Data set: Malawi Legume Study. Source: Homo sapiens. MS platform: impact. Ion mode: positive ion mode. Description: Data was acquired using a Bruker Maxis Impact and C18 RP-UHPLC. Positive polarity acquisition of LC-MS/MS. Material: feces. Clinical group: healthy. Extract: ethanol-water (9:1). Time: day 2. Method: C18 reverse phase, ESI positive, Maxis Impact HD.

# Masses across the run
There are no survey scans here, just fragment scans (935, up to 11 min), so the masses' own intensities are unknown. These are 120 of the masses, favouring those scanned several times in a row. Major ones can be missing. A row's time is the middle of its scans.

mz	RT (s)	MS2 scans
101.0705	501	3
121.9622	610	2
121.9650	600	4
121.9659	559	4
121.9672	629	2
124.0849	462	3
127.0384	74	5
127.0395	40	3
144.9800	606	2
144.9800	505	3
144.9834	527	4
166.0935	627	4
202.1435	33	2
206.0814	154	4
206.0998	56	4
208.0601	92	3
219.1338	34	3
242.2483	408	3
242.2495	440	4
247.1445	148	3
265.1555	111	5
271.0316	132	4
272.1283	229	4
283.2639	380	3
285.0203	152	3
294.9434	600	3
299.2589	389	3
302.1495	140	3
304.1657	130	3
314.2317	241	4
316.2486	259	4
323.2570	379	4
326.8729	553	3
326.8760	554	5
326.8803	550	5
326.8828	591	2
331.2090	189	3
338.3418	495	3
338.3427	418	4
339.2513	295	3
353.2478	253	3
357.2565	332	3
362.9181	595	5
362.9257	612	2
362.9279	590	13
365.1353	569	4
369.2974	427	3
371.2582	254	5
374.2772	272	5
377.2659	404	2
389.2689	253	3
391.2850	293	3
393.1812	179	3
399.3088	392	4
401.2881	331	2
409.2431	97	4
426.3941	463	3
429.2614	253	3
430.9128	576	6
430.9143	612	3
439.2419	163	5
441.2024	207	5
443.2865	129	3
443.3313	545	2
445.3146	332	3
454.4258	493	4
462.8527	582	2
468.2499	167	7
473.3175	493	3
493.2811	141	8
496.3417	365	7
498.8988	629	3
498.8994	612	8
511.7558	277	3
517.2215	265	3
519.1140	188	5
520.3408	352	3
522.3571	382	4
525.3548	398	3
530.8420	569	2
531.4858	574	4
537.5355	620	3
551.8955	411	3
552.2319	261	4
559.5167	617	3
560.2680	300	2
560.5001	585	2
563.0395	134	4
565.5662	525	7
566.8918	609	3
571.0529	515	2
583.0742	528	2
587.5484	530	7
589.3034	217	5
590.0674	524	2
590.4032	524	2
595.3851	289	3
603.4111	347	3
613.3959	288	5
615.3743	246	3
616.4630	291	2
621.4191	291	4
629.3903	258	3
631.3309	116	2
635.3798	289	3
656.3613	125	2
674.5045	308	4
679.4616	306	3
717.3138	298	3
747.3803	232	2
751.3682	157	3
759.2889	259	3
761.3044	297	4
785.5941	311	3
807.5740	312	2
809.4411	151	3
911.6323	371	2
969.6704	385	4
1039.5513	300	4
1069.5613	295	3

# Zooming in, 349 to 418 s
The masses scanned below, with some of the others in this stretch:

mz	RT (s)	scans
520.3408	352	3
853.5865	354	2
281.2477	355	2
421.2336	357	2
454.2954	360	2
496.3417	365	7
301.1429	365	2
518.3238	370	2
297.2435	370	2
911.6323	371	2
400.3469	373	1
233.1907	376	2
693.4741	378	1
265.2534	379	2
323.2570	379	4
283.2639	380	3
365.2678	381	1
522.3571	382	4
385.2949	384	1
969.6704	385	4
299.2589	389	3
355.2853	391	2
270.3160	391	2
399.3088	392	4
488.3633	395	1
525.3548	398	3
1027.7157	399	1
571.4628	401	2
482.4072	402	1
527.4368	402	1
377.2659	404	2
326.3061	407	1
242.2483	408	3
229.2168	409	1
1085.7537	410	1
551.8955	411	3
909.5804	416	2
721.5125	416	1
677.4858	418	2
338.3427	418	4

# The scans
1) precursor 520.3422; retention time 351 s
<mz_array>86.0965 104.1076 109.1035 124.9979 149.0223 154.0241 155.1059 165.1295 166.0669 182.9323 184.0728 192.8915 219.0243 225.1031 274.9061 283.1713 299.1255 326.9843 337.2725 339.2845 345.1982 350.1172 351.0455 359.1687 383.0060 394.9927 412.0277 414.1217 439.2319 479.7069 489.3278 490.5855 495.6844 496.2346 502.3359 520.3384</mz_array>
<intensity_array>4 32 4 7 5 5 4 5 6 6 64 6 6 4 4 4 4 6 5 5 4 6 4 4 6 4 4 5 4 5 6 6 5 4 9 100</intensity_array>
Fragments are those of a lysophosphatidylcholine. Mass fits LPC 18:2, C26H50NO7P, as [M+H]+. Double-bond position and branching are not determined.
Peak assignments:
520.3384 = C26H51NO7P+ precursor
337.2725 = C21H37O3+
299.1255 = C11H24O7P+
283.1713 = C19H23O2+
184.0728 = C5H15NO4P+
155.1059 = C9H15O2+
149.0223 = C8H5O3+
104.1076 = C5H14NO+
86.0965 = C5H12N+

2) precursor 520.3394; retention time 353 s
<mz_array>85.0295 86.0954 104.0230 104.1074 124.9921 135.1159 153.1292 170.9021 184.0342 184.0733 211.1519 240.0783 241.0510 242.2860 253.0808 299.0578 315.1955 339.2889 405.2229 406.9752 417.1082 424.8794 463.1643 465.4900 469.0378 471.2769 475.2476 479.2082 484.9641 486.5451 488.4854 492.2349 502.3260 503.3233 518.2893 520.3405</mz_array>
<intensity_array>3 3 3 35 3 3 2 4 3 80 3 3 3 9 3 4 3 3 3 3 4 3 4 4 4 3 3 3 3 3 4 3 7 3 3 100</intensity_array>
lysophosphatidylcholine; LPC 18:2; C26H50NO7P; [M+H]+. Double-bond position and branching are not determined.
Peak assignments:
520.3405 = C26H51NO7P+ precursor
502.3260 = C26H49NO6P+
242.2860 = C16H36N+
184.0733 = C5H15NO4P+
104.1074 = C5H14NO+
85.0295 = C4H5O2+

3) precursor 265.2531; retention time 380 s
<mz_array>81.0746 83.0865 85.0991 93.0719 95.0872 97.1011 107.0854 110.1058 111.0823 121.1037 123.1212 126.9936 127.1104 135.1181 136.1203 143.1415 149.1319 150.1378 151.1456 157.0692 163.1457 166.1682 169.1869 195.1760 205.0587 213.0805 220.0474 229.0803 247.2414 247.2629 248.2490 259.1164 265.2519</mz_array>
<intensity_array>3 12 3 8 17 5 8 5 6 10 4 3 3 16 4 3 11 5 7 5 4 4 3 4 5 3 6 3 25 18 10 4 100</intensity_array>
The ion is C18H33O+.

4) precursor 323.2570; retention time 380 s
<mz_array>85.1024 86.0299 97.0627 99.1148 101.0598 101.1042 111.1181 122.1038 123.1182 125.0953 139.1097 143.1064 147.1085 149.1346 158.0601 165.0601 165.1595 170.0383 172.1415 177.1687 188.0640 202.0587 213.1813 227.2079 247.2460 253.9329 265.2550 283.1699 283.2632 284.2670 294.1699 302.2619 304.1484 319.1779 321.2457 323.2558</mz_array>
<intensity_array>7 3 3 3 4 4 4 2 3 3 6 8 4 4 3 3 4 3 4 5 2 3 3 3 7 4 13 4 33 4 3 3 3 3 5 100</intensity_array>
The ion is C20H35O3+. This scan alone may not settle the call.

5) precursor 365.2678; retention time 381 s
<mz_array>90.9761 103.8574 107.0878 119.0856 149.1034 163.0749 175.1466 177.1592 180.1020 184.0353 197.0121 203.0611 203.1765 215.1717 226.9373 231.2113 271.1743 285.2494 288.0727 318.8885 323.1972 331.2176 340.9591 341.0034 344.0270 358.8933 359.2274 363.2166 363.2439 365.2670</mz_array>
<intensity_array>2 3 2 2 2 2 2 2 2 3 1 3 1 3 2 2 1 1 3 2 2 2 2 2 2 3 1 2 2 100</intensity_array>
Best ion formula, uncertain: C20H38NaO4+. This ion alone may not settle the call.

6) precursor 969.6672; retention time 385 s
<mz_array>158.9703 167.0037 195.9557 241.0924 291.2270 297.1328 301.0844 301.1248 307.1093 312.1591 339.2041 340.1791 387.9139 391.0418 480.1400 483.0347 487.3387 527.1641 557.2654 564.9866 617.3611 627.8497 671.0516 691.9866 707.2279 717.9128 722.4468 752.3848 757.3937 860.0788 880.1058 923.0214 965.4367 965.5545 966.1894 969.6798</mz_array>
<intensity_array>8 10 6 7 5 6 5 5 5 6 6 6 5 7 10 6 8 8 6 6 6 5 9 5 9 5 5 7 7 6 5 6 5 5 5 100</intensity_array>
The ion is C48H98NaO17+. This ion alone may not settle the call.

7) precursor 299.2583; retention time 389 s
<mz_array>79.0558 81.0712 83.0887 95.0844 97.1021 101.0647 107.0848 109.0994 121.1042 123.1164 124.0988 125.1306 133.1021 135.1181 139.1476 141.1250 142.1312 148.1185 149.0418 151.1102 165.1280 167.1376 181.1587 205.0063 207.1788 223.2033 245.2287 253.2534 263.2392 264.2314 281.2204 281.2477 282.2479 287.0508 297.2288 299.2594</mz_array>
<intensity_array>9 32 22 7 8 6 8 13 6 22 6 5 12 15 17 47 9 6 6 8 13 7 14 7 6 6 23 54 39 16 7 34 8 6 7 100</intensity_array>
Likely formula C18H34O3 ([M+H]+, ion C18H35O3+).

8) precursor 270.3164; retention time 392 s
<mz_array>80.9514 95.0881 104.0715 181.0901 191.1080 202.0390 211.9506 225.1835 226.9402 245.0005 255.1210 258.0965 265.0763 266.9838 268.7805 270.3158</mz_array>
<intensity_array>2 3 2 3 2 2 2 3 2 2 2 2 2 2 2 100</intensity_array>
Best ion formula, uncertain: C18H40N+.

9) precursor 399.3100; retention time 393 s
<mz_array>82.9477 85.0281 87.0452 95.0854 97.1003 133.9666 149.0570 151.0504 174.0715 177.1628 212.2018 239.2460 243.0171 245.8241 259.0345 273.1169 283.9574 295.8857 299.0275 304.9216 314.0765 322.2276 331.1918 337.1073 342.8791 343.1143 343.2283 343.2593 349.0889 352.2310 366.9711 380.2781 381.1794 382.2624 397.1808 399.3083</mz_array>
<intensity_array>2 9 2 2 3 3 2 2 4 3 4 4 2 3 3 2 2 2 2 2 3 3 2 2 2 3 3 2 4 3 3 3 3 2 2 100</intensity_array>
Best ion formula, uncertain: C21H44NaO5+. This ion alone may not settle the call.

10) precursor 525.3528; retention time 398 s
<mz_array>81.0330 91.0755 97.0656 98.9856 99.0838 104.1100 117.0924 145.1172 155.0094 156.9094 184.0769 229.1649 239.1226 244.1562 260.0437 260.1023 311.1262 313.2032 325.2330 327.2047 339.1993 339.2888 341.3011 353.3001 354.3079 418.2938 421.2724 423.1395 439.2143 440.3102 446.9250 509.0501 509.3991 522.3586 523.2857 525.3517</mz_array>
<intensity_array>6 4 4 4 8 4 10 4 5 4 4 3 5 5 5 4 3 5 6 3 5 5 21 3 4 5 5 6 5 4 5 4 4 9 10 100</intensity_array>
By mass alone: 97.0656 C6H9O+, 91.0755 C4H11O2+.

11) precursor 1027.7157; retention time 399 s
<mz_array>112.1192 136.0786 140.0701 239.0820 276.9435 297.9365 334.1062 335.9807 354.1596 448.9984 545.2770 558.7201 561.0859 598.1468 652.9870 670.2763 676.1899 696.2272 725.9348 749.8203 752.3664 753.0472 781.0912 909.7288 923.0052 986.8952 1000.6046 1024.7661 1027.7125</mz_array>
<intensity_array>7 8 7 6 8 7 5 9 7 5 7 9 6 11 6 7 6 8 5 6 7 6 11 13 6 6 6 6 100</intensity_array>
Best ion formula, uncertain: C51H104NaO18+. This ion alone may not settle the call.

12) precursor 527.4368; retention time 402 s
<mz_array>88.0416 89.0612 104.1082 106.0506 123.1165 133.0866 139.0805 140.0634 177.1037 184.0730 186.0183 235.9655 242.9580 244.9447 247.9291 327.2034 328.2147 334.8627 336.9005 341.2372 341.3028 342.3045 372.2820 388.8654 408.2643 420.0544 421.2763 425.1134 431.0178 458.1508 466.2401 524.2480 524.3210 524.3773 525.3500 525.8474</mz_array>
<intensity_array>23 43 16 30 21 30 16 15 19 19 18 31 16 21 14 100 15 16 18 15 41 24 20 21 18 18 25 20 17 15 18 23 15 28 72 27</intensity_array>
By mass alone: 123.1165 C9H15+, 106.0506 C3H8NO3+, 104.1082 C5H14NO+.

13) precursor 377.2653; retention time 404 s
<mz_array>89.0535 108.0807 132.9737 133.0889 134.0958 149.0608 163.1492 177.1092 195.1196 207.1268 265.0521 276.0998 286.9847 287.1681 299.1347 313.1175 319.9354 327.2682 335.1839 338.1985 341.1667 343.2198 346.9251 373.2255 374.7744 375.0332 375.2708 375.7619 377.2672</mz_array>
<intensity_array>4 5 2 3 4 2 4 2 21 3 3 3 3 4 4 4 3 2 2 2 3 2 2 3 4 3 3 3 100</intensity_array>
Best ion formula, uncertain: C21H38NaO4+. This scan alone may not settle the call.

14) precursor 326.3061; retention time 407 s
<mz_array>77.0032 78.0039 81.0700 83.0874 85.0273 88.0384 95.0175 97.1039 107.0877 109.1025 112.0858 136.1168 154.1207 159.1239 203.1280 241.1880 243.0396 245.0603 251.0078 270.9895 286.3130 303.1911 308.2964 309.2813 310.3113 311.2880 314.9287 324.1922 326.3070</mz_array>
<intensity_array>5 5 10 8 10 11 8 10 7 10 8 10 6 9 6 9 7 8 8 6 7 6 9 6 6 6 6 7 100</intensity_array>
The ion is C20H40NO2+.

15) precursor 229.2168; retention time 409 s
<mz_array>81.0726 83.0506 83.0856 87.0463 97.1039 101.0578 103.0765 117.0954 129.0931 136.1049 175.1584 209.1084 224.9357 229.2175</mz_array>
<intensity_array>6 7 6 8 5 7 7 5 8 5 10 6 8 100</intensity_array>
Best ion formula, uncertain: C14H29O2+.

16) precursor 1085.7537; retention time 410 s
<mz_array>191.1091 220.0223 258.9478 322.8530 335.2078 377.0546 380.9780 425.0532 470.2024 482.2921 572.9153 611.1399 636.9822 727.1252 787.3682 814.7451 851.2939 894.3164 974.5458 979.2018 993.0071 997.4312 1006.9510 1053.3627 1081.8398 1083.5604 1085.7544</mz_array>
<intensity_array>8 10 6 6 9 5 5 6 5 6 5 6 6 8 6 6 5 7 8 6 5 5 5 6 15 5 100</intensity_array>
Best ion formula, uncertain: C54H110NaO19+. This ion alone may not settle the call.

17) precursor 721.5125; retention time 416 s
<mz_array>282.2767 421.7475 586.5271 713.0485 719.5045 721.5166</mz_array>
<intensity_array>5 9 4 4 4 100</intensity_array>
Best ion formula, uncertain: C40H75NaO7P+. This ion alone may not settle the call.

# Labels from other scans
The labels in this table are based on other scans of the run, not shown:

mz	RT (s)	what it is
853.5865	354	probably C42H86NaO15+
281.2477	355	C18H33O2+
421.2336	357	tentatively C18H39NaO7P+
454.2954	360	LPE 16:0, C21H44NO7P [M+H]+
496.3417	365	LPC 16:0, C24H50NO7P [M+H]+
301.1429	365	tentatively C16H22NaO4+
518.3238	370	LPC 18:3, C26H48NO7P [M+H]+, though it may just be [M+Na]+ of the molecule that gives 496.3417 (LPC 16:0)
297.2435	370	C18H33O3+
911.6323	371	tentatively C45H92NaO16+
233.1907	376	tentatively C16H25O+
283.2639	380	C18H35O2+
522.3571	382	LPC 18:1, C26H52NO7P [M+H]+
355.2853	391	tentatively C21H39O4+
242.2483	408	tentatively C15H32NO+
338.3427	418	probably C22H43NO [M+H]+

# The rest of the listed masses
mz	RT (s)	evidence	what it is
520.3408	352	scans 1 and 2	LPC 18:2, C26H50NO7P [M+H]+
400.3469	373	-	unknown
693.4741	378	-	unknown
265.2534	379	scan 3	probably C18H33O+
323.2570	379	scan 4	probably C20H35O3+
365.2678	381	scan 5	tentatively C20H38NaO4+
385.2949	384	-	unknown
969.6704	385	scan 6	probably C48H98NaO17+
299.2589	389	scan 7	probably C18H34O3 [M+H]+
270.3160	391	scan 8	tentatively C18H40N+
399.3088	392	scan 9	tentatively C21H44NaO5+
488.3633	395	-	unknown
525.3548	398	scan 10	unknown
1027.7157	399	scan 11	tentatively C51H104NaO18+
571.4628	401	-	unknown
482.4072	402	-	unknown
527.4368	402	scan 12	unknown
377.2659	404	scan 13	tentatively C21H38NaO4+
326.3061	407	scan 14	probably C20H40NO2+
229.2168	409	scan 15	tentatively C14H29O2+
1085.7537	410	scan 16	tentatively C54H110NaO19+
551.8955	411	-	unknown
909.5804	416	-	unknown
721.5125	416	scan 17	tentatively C40H75NaO7P+
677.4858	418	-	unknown